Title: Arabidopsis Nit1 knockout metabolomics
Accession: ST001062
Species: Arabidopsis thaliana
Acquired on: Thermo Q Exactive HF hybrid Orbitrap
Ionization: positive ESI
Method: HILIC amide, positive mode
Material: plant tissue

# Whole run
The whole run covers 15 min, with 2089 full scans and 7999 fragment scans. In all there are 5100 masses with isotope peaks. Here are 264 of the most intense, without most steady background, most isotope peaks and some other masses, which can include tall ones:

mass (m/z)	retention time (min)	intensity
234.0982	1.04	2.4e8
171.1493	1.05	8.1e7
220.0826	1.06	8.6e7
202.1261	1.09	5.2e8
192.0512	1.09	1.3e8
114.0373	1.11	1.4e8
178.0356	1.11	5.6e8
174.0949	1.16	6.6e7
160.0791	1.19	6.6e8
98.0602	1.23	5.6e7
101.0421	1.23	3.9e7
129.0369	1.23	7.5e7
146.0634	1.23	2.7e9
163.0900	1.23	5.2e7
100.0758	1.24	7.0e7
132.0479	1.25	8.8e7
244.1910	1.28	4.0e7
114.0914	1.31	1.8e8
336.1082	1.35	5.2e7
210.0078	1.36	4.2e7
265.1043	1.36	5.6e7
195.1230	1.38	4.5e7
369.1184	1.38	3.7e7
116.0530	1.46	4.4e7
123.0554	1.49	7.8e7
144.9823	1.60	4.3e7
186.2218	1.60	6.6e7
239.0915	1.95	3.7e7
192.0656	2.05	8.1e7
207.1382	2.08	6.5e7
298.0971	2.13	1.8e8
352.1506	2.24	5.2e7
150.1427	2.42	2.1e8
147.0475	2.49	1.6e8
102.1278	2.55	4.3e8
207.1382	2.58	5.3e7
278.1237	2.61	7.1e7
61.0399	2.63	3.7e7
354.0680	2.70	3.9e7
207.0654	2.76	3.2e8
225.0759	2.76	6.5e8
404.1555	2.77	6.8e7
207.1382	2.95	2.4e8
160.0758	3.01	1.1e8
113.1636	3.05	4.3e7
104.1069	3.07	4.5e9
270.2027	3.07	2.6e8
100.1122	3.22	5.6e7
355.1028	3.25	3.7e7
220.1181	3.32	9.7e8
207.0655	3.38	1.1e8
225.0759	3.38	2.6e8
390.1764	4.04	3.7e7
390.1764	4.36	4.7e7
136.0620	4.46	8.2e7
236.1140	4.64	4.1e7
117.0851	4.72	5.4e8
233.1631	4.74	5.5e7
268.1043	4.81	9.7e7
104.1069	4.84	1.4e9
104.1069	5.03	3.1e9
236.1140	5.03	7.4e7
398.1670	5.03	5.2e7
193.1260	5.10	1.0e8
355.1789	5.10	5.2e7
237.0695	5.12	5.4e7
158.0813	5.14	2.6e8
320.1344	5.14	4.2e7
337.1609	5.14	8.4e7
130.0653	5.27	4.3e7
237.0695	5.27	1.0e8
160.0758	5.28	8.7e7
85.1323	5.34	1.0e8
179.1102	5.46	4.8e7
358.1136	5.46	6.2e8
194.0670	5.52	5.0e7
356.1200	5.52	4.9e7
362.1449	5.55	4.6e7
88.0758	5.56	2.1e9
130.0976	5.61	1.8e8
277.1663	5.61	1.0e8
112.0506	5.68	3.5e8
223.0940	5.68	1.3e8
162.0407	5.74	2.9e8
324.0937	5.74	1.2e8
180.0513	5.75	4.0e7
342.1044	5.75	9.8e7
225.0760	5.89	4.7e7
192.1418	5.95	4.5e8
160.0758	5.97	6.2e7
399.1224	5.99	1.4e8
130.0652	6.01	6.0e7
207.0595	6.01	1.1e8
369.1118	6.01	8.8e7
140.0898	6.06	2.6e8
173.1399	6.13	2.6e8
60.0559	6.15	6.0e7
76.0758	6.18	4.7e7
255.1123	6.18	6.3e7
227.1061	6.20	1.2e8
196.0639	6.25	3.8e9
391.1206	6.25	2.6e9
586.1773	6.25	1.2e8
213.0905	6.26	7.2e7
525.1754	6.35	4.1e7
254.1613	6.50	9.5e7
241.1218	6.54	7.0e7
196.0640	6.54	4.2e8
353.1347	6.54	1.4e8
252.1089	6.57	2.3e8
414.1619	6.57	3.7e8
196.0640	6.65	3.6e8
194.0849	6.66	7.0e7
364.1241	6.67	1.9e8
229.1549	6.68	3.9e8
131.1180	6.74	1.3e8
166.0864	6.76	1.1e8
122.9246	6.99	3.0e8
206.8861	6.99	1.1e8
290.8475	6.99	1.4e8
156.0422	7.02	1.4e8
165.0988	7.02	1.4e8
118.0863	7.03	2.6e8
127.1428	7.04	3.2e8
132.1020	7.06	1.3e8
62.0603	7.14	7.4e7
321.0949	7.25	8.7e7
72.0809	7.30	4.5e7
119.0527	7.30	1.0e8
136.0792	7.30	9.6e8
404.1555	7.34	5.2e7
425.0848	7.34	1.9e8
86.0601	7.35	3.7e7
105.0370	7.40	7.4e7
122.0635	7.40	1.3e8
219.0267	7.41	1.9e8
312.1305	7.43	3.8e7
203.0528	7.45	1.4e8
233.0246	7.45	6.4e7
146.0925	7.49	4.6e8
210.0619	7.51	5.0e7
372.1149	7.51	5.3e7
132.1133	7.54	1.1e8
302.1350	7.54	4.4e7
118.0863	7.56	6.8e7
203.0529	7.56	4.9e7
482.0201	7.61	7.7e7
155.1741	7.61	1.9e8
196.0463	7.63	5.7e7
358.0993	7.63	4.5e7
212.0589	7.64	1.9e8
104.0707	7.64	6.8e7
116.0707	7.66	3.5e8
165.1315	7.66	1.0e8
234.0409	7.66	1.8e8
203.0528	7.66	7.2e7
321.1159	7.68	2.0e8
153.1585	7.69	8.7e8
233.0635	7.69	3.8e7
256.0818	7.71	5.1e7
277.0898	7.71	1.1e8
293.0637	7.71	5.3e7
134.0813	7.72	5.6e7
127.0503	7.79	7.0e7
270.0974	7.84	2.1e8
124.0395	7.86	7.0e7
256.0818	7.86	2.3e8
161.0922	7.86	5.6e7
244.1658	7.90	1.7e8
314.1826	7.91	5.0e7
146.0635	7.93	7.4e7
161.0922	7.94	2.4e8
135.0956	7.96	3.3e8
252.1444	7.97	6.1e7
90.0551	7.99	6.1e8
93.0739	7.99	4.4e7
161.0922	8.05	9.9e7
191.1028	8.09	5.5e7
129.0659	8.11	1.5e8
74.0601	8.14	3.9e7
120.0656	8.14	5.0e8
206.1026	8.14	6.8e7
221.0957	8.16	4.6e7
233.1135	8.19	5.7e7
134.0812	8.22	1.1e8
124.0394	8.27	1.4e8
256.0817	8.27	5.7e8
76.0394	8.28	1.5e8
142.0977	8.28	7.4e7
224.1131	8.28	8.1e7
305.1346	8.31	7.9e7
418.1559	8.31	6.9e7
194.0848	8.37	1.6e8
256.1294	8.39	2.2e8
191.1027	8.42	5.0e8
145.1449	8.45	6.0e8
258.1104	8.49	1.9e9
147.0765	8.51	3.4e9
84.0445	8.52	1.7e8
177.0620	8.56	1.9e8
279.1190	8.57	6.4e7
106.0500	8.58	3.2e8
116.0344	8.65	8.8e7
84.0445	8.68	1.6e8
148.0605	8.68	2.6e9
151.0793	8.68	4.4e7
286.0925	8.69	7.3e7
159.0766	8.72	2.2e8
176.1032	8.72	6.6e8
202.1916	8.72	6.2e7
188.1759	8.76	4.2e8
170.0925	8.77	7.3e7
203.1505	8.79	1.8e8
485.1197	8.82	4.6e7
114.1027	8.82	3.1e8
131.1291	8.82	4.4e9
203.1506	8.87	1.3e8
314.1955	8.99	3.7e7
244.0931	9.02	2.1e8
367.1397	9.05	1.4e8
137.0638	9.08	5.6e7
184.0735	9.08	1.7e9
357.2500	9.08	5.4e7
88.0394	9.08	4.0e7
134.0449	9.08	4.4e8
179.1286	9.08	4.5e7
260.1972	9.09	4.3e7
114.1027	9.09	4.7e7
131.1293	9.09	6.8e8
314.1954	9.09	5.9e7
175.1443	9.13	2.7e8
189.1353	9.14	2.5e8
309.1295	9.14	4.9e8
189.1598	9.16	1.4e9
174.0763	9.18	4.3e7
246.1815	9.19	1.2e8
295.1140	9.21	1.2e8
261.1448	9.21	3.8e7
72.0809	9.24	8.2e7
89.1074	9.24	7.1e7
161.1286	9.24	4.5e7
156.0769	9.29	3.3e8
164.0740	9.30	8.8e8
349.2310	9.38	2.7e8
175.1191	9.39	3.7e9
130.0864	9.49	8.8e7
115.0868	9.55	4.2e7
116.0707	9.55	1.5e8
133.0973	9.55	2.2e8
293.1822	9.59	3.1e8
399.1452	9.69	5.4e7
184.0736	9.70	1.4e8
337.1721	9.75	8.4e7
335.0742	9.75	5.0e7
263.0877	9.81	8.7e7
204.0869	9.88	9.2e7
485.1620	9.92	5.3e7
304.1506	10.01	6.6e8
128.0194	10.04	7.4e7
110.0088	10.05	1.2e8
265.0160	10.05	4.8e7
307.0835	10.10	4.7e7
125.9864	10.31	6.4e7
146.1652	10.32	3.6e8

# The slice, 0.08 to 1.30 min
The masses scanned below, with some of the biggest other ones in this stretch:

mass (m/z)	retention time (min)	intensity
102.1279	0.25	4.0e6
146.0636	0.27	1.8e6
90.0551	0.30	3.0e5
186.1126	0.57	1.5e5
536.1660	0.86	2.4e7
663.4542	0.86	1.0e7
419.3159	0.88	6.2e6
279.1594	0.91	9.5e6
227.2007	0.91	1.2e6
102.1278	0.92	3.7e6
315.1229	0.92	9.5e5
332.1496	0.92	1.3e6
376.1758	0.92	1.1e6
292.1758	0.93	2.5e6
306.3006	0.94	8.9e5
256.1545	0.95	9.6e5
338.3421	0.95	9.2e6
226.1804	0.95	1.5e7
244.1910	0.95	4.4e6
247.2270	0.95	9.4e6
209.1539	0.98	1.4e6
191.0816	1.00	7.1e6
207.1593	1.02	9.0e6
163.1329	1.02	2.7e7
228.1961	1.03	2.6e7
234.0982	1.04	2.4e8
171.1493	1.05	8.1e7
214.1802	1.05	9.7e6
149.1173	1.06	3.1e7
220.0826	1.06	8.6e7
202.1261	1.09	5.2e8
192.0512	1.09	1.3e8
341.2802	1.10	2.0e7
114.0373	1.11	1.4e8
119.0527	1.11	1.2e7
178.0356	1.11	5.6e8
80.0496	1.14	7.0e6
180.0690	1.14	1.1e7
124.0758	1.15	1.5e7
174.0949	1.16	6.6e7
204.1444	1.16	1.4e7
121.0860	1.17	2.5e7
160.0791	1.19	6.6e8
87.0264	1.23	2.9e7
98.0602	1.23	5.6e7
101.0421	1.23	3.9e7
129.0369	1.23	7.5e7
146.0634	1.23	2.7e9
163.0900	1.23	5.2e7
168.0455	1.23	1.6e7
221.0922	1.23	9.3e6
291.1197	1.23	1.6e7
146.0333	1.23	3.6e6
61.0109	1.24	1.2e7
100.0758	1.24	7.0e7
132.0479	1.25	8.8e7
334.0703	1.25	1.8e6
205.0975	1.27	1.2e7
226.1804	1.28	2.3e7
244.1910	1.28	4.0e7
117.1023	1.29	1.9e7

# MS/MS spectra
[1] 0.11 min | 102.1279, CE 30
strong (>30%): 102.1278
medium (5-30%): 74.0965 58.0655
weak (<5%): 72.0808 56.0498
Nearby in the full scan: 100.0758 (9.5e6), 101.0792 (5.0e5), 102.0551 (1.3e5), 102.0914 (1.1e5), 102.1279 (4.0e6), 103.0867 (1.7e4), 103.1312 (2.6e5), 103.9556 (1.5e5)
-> Likely formula C6H15N ([M+H]+, ion C6H16N+). Estimated probability 0.92. Class: Organonitrogen compounds.
Fragment ions:
  102.1278: C6H16N+ precursor
  74.0965: C4H12N+ (C2H4 lost)
  72.0808: C4H10N+ (C2H6 lost)
  58.0655: C3H8N+ (C3H8 lost)
Chance of each structure for C6H15N [M+H]+:
  Triethylamine, CCN(CC)CC (0.45)
  other (0.55)

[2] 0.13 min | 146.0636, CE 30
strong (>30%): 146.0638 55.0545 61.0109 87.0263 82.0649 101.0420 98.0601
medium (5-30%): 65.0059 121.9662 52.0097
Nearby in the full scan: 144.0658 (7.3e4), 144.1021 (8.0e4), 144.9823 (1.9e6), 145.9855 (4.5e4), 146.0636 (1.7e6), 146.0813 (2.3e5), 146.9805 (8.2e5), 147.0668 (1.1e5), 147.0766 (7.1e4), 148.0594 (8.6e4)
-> Ion formula C6H12NOS+; adduct and structure open. Estimated probability 0.93.
Fragment ions:
  146.0638: C6H12NOS+ precursor
  101.0420: C5H9S+ (CH3NO lost)
  98.0601: C5H8NO+ (CH4S lost)
  87.0263: C4H7S+ (C2H5NO lost)
  82.0649: C5H8N+ (CH4OS lost)
  65.0059: CH5OS+ (C5H7N lost)
  61.0109: C2H5S+ (C4H7NO lost)
  55.0545: C4H7+ (C2H5NOS lost)

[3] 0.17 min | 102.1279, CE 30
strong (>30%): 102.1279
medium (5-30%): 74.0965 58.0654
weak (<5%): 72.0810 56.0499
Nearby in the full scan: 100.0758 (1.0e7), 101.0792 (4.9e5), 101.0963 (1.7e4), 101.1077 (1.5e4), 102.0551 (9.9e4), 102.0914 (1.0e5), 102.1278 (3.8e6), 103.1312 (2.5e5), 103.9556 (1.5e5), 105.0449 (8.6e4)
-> Likely formula C6H15N ([M+H]+, ion C6H16N+). Estimated probability 0.92.
Fragment ions:
  102.1279: C6H16N+ precursor
  74.0965: C4H12N+ (C2H4 lost)
  72.0810: C4H10N+ (C2H6 lost)
  58.0654: C3H8N+ (C3H8 lost)
Chance of each structure for C6H15N [M+H]+:
  Triethylamine, CCN(CC)CC (0.45)
  other (0.55)

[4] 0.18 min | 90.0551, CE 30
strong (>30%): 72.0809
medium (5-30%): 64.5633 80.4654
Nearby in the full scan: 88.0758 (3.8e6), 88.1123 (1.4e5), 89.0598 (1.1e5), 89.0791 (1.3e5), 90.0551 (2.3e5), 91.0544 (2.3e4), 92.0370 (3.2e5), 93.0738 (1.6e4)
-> Ion formula C3H8NO2+; adduct and structure open. A better scan would help confirm this. Some main peaks are unassigned, so the spectrum may be mixed.

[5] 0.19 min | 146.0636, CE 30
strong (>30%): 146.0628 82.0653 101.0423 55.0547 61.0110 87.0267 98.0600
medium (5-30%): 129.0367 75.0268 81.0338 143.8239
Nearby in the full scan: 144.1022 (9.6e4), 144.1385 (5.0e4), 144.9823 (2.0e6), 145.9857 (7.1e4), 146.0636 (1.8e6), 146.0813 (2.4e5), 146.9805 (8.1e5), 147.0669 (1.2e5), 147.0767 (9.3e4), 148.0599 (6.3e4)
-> Ion formula C6H12NOS+; adduct and structure open. Estimated probability 1.00.
Fragment ions:
  146.0628: C6H12NOS+ precursor
  129.0367: C6H9OS+ (NH3 lost)
  101.0423: C5H9S+ (CH3NO lost)
  98.0600: C5H8NO+ (CH4S lost)
  87.0267: C4H7S+ (C2H5NO lost)
  82.0653: C5H8N+ (CH4OS lost)
  81.0338: C5H5O+
  75.0268: C3H7S+ (C3H5NO lost)
  61.0110: C2H5S+ (C4H7NO lost)
  55.0547: C4H7+ (C2H5NOS lost)

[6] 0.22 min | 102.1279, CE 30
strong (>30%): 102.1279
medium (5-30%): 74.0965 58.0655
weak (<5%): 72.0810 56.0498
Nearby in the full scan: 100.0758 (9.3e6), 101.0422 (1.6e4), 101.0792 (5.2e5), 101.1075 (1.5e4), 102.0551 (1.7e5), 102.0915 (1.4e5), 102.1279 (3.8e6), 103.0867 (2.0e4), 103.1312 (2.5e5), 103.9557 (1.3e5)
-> Likely formula C6H15N ([M+H]+, ion C6H16N+). Estimated probability 0.92.
Fragment ions:
  102.1279: C6H16N+ precursor
  74.0965: C4H12N+ (C2H4 lost)
  72.0810: C4H10N+ (C2H6 lost)
  58.0655: C3H8N+ (C3H8 lost)
Chance of each structure for C6H15N [M+H]+:
  Triethylamine, CCN(CC)CC (0.45)
  other (0.55)

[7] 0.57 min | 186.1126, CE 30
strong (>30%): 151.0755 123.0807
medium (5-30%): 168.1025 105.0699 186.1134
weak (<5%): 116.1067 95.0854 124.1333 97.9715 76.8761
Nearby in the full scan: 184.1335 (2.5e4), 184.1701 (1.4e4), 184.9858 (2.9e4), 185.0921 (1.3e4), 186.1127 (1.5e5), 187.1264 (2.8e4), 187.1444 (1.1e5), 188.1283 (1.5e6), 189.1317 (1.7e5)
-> Ion formula C9H16NO3+; adduct and structure open. Estimated probability 1.00.
Fragment ions:
  186.1134: C9H16NO3+ precursor
  168.1025: C9H14NO2+ (H2O lost)
  151.0755: C9H11O2+ (H2O + NH3 lost)
  123.0807: C8H11O+ (CH5NO2 lost)
  116.1067: C6H14NO+ (C3H2O2 lost)
  105.0699: C8H9+
  95.0854: C7H11+ (C2H5NO3 lost)

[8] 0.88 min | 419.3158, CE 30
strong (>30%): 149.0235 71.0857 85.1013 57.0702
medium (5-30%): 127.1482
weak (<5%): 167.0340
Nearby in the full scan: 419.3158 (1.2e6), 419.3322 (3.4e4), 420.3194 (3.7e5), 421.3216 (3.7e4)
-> Best formula C26H42O4 as [M+H]+; not identified further.
Fragment ions:
  167.0340: C8H7O4+
  149.0235: C8H5O3+
  127.1482: C9H19+
  85.1013: C6H13+
  71.0857: C5H11+
  57.0702: C4H9+

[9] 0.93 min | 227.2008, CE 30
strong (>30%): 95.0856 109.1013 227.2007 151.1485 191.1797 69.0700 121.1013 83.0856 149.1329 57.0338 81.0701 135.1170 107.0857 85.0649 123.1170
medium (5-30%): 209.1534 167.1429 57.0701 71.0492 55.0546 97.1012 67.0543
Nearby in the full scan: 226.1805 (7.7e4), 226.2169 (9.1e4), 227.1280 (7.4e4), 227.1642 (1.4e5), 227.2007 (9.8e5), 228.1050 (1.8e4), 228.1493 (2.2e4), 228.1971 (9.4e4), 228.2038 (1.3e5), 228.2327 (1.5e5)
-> Likely formula C14H26O2 ([M+H]+, ion C14H27O2+). Estimated probability 0.94.
Fragment ions:
  227.2007: C14H27O2+ precursor
  191.1797: C14H23+ (2 H2O lost)
  167.1429: C11H19O+ (C3H8O lost)
  151.1485: C11H19+ (C3H8O2 lost)
  149.1329: C11H17+
  123.1170: C9H15+ (C5H12O2 lost)
  121.1013: C9H13+
  109.1013: C8H13+ (C6H14O2 lost)
  107.0857: C8H11+
  97.1012: C7H13+ (C7H14O2 lost)
  95.0856: C7H11+ (C7H16O2 lost)
  85.0649: C5H9O+ (C9H18O lost)
  83.0856: C6H11+ (C8H16O2 lost)
  81.0701: C6H9+ (C8H18O2 lost)
  71.0492: C4H7O+ (C10H20O lost)
  69.0700: C5H9+ (C9H18O2 lost)
  67.0543: C5H7+ (C9H20O2 lost)
  57.0701: C4H9+ (C10H18O2 lost)
  57.0338: C3H5O+ (C11H22O lost)
  55.0546: C4H7+ (C10H20O2 lost)

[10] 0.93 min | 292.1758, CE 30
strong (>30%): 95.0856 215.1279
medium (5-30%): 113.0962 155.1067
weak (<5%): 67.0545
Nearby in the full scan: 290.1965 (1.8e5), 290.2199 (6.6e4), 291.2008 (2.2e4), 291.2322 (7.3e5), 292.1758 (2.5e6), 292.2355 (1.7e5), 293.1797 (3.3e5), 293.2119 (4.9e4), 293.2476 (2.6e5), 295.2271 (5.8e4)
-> Ion formula C13H26NO6+; adduct and structure open. Estimated probability 1.00.
Fragment ions:
  215.1279: C11H19O4+ (C2H7NO2 lost)
  155.1067: C9H15O2+ (C4H11NO4 lost)
  113.0962: C7H13O+ (C6H13NO5 lost)
  95.0856: C7H11+ (C6H15NO6 lost)
  67.0545: C5H7+

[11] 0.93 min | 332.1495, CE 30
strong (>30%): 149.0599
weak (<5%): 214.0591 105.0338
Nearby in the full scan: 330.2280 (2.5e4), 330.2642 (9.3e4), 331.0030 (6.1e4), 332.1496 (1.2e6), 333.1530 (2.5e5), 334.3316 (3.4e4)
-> Ion formula C18H22NO5+; adduct and structure open. Estimated probability 0.99.
Fragment ions:
  149.0599: C9H9O2+ (C9H13NO3 lost)
  105.0338: C7H5O+

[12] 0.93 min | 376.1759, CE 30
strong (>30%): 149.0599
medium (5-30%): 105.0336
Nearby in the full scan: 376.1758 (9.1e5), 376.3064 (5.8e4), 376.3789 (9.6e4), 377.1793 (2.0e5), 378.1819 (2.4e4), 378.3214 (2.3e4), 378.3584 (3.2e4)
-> Ion formula C20H26NO6+; adduct and structure open. Estimated probability 0.96.
Fragment ions:
  149.0599: C9H9O2+
  105.0336: C7H5O+

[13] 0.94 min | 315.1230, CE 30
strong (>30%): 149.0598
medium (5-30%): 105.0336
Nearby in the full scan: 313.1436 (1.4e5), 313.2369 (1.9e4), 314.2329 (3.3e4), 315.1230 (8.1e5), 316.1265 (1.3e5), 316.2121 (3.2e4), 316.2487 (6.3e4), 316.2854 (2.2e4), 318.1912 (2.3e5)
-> Tentatively Diethylene glycol dibenzoate, O=C(OCCOCCOC(=O)c1ccccc1)c1ccccc1 (C18H18O5, [M+H]+). Estimated probability 0.60.
Fragment ions:
  149.0598: C9H9O2+ (C9H10O3 lost)
  105.0336: C7H5O+
Chance of each structure for C18H18O5 [M+H]+:
  Diethylene glycol dibenzoate, O=C(OCCOCCOC(=O)c1ccccc1)c1ccccc1 (0.60)
  other (0.40)

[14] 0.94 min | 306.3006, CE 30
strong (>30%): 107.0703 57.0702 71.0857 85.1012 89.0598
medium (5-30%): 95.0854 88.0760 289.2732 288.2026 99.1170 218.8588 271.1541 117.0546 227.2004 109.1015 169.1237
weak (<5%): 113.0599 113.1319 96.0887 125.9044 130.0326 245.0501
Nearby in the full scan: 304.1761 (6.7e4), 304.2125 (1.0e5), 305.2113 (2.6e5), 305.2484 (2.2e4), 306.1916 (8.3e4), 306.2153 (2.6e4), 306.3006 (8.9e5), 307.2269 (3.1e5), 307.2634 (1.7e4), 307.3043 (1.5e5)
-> Likely formula C17H36O3 ([M+NH4]+, ion C17H40NO3+). Estimated probability 0.95. Class: Organooxygen compounds.
Fragment ions:
  289.2732: C17H37O3+ (NH3 lost)
  113.1319: C8H17+
  109.1015: C8H13+
  107.0703: C4H11O3+ (C13H29N lost)
  99.1170: C7H15+
  95.0854: C7H11+
  85.1012: C6H13+
  71.0857: C5H11+
  57.0702: C4H9+
Chance of each structure for C17H36O3 [M+NH4]+:
  2-(2-tridecoxyethoxy)ethanol, CCCCCCCCCCCCCOCCOCCO (0.16)
  other (0.84)

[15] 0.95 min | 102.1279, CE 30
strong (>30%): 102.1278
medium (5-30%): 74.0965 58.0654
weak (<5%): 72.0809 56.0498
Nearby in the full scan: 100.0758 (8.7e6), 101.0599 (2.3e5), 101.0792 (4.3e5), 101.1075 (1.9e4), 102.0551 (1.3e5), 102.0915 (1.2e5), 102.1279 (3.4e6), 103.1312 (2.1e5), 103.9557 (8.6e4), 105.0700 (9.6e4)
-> Likely formula C6H15N ([M+H]+, ion C6H16N+). Estimated probability 0.92. Class: Organonitrogen compounds.
Fragment ions:
  102.1278: C6H16N+ precursor
  74.0965: C4H12N+ (C2H4 lost)
  72.0809: C4H10N+ (C2H6 lost)
  58.0654: C3H8N+ (C3H8 lost)
Chance of each structure for C6H15N [M+H]+:
  Triethylamine, CCN(CC)CC (0.45)
  other (0.55)

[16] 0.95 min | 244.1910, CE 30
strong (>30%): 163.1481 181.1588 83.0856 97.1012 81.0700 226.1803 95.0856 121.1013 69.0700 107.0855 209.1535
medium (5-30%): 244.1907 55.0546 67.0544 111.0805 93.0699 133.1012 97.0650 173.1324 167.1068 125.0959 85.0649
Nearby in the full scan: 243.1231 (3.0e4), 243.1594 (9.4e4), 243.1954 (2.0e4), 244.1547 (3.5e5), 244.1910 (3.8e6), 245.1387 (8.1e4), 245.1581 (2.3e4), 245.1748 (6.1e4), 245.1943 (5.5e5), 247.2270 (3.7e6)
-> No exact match. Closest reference: Brassylic acid, O=C(O)CCCCCCCCCCCC(=O)O ([M+H]+ 245.1747), shifted by -0.9840 (+HN -O). So [M+H]+ of C13H25NO3. Suggests O replaced by NH (such as acid to amide). The formula is firmer than the structure.
Fragment ions:
  244.1907: C13H26NO3+ precursor
  226.1803: C13H24NO2+ (H2O lost)
  209.1535: C13H21O2+ (H2O + NH3 lost)
  181.1588: C12H21O+ (CH5NO2 lost)
  173.1324: C13H17+
  163.1481: C12H19+
  125.0959: C8H13O+ (C5H13NO2 lost)
  121.1013: C9H13+
  111.0805: C7H11O+ (C6H15NO2 lost)
  107.0855: C8H11+
  97.1012: C7H13+ (C6H13NO3 lost)
  97.0650: C6H9O+ (C7H17NO2 lost)
  95.0856: C7H11+ (C6H15NO3 lost)
  93.0699: C7H9+
  85.0649: C5H9O+ (C8H17NO2 lost)
  83.0856: C6H11+ (C7H15NO3 lost)
  81.0700: C6H9+ (C7H17NO3 lost)
  69.0700: C5H9+ (C8H17NO3 lost)
  67.0544: C5H7+ (C8H19NO3 lost)
  55.0546: C4H7+ (C9H19NO3 lost)

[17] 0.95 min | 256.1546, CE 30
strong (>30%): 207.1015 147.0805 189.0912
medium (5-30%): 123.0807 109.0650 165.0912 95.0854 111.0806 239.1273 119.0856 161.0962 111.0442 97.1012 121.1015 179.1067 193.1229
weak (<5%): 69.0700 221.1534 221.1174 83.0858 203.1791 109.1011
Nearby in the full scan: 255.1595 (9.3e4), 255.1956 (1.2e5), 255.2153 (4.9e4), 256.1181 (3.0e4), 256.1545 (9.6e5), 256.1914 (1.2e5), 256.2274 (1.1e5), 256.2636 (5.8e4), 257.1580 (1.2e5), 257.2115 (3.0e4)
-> Ion formula C13H22NO4+; adduct and structure open. Estimated probability 1.00.
Fragment ions:
  239.1273: C13H19O4+ (NH3 lost)
  221.1174: C13H17O3+ (H2O + NH3 lost)
  207.1015: C12H15O3+
  193.1229: C12H17O2+ (CH5NO2 lost)
  189.0912: C12H13O2+
  179.1067: C11H15O2+ (C2H7NO2 lost)
  165.0912: C10H13O2+ (C3H9NO2 lost)
  161.0962: C11H13O+
  147.0805: C10H11O+
  123.0807: C8H11O+ (C5H11NO3 lost)
  121.1015: C9H13+ (C4H9NO4 lost)
  119.0856: C9H11+ (C4H11NO4 lost)
  111.0806: C7H11O+ (C6H11NO3 lost)
  111.0442: C6H7O2+ (C7H15NO2 lost)
  109.1011: C8H13+ (C5H9NO4 lost)
  109.0650: C7H9O+ (C6H13NO3 lost)
  97.1012: C7H13+ (C6H9NO4 lost)
  95.0854: C7H11+ (C6H11NO4 lost)
  83.0858: C6H11+ (C7H11NO4 lost)
  69.0700: C5H9+ (C8H13NO4 lost)

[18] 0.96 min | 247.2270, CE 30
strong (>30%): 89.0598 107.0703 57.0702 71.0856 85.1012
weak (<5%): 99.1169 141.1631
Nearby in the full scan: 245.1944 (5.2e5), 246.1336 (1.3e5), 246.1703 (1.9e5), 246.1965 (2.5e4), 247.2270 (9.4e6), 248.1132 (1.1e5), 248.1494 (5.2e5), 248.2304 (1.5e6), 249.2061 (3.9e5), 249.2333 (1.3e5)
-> Ion formula C14H31O3+; adduct and structure open. Estimated probability 1.00.
Fragment ions:
  107.0703: C4H11O3+ (C10H20 lost)
  85.1012: C6H13+ (C8H18O3 lost)
  71.0856: C5H11+ (C9H20O3 lost)
  57.0702: C4H9+ (C10H22O3 lost)

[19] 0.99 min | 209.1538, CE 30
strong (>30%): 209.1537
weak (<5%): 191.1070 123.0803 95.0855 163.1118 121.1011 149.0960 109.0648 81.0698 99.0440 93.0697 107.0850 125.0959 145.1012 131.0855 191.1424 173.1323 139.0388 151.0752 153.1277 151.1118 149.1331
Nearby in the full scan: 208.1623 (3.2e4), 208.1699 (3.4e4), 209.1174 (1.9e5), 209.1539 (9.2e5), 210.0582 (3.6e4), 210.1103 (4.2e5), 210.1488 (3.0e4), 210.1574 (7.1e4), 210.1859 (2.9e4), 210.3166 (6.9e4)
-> Ion formula C13H21O2+; adduct and structure open. Estimated probability 1.00.
Fragment ions:
  209.1537: C13H21O2+ precursor
  191.1424: C13H19O+ (H2O lost)
  173.1323: C13H17+ (2 H2O lost)
  163.1118: C11H15O+ (C2H6O lost)
  153.1277: C10H17O+ (C3H4O lost)
  151.1118: C10H15O+ (C3H6O lost)
  151.0752: C9H11O2+ (C4H10 lost)
  149.1331: C11H17+ (C2H4O2 lost)
  149.0960: C10H13O+ (C3H8O lost)
  145.1012: C11H13+
  131.0855: C10H11+
  125.0959: C8H13O+ (C5H8O lost)
  123.0803: C8H11O+ (C5H10O lost)
  121.1011: C9H13+ (C4H8O2 lost)
  109.0648: C7H9O+ (C6H12O lost)
  107.0850: C8H11+ (C5H10O2 lost)
  99.0440: C5H7O2+ (C8H14 lost)
  95.0855: C7H11+ (C6H10O2 lost)
  93.0697: C7H9+ (C6H12O2 lost)
  81.0698: C6H9+ (C7H12O2 lost)

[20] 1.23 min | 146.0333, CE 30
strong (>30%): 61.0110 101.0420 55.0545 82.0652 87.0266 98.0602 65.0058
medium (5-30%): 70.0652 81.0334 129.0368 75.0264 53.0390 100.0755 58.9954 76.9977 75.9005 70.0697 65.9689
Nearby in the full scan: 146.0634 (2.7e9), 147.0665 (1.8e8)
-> Fragments with one fitting formula: 81.0334 C5H5O+, 53.0390 C4H5+. No formula scored well. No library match. The spectrum may be mixed.

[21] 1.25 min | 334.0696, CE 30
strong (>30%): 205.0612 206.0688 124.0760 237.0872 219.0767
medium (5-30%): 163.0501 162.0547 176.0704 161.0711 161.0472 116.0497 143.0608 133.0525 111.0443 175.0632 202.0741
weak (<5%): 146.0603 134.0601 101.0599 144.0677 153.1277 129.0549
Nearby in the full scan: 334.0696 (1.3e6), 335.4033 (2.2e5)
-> Fragments with one fitting formula: 143.0608 C9H7N2+, 124.0760 C7H10NO+, 116.0497 C8H6N+, 111.0443 C6H7O2+. No formula scored well. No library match.

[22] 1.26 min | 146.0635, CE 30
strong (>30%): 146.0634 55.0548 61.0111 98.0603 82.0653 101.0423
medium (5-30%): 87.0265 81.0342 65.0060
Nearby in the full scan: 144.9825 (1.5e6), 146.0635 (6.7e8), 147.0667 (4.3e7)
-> Tentatively 5-methylsulfinylpentyl nitrile, C[S+]([O-])CCCCC#N or a related isomer (C6H11NOS, [M+H]+). Estimated probability 0.51.
Fragment ions:
  146.0634: C6H12NOS+ precursor
  101.0423: C5H9S+ (CH3NO lost)
  98.0603: C5H8NO+ (CH4S lost)
  87.0265: C4H7S+ (C2H5NO lost)
  82.0653: C5H8N+ (CH4OS lost)
  81.0342: C5H5O+
  65.0060: CH5OS+ (C5H7N lost)
  61.0111: C2H5S+ (C4H7NO lost)
  55.0548: C4H7+ (C2H5NOS lost)
Chance of each structure for C6H11NOS [M+H]+:
  5-methylsulfinylpentyl nitrile, C[S+]([O-])CCCCC#N (0.30)
  other (0.70)

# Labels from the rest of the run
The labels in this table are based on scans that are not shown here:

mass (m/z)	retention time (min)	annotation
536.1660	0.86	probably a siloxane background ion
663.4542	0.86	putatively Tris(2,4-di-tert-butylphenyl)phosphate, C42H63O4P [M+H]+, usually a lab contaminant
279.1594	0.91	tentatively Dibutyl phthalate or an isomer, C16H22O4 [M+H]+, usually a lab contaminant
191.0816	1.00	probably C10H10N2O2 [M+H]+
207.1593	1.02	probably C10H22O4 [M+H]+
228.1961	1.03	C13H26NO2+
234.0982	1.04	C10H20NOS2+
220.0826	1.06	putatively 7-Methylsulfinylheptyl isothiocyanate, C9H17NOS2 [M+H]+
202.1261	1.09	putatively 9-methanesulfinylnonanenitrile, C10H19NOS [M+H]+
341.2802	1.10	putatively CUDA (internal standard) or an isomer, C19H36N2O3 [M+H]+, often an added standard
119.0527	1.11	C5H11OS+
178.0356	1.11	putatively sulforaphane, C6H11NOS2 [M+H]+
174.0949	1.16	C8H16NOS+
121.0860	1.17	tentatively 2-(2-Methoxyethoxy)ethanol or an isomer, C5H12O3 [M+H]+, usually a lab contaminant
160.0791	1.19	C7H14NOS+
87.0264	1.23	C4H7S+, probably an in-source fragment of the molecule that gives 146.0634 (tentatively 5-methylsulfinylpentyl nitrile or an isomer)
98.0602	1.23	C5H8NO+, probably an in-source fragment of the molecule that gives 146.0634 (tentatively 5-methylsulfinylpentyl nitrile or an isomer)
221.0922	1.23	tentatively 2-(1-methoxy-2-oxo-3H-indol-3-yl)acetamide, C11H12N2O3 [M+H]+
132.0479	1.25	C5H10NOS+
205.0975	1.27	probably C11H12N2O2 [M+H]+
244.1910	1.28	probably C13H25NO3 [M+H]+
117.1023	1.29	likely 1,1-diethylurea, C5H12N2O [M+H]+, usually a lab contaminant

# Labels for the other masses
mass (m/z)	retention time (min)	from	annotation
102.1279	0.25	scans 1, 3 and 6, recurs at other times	probably C6H15N [M+H]+ (perhaps background, or a peak's tail)
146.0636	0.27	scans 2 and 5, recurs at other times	C6H12NOS+ (perhaps background, or a peak's tail)
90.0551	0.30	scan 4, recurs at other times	probably C3H8NO2+ (the spectrum may be mixed) (perhaps background, or a peak's tail)
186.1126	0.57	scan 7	C9H16NO3+
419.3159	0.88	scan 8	probably C26H42O4 [M+H]+
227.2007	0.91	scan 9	probably C14H26O2 [M+H]+
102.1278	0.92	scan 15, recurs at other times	probably C6H15N [M+H]+ (perhaps background, or a peak's tail)
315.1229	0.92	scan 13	tentatively Diethylene glycol dibenzoate, C18H18O5 [M+H]+, usually a lab contaminant
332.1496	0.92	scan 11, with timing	probably [M+NH4]+ of the molecule that gives 315.1229 (tentatively Diethylene glycol dibenzoate), usually a lab contaminant
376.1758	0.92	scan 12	C20H26NO6+
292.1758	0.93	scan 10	C13H26NO6+
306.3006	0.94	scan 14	probably C17H36O3 [M+NH4]+
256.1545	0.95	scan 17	C13H22NO4+
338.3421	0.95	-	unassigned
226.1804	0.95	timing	probably [M+H-H2O]+ of the molecule that gives 244.1910 (C13H25NO3)
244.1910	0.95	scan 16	probably C13H25NO3 [M+H]+
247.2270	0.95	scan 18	C14H31O3+
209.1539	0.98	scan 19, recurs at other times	C13H21O2+ (perhaps background, or a peak's tail)
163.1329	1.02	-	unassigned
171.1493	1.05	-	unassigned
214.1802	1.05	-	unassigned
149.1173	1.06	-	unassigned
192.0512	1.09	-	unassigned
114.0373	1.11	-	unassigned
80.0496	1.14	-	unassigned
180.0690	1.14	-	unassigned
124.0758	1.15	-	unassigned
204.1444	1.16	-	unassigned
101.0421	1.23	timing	probably an in-source fragment of the molecule that gives 146.0634 (tentatively 5-methylsulfinylpentyl nitrile or an isomer)
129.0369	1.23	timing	probably [M+H-NH3]+ of the molecule that gives 146.0634 (tentatively 5-methylsulfinylpentyl nitrile or an isomer)
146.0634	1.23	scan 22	tentatively 5-methylsulfinylpentyl nitrile or an isomer, C6H11NOS [M+H]+
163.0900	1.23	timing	probably [M+NH4]+ of the molecule that gives 146.0634 (tentatively 5-methylsulfinylpentyl nitrile or an isomer)
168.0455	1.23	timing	probably [M+Na]+ of the molecule that gives 146.0634 (tentatively 5-methylsulfinylpentyl nitrile or an isomer)
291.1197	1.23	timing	probably [2M+H]+ of the molecule that gives 146.0634 (tentatively 5-methylsulfinylpentyl nitrile or an isomer)
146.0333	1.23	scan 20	unassigned
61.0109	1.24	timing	probably an in-source fragment of the molecule that gives 146.0634 (tentatively 5-methylsulfinylpentyl nitrile or an isomer)
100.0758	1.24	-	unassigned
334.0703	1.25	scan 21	unassigned
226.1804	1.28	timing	probably [M+H-H2O]+ of the molecule that gives 244.1910 (C13H25NO3)

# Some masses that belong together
- At 0.92 min, 2 masses probably come from one molecule, tentatively Diethylene glycol dibenzoate (C18H18O5), usually a lab contaminant: 315.1229 [M+H]+ and 332.1496 [M+NH4]+.
- At 0.95 min, 2 masses probably come from one molecule, C13H25NO3: 244.1910 [M+H]+ and 226.1804 [M+H-H2O]+.
- At 1.23 min, 9 masses probably come from one molecule, tentatively 5-methylsulfinylpentyl nitrile or an isomer (C6H11NOS): 146.0634 [M+H]+, 168.0455 [M+Na]+, 163.0900 [M+NH4]+, 291.1197 [2M+H]+, 129.0369 [M+H-NH3]+, 61.0109 fragment, 87.0264 fragment, 98.0602 fragment and 101.0421 fragment.
- At 1.28 min, 2 masses probably come from one molecule, C13H25NO3: 244.1910 [M+H]+ and 226.1804 [M+H-H2O]+.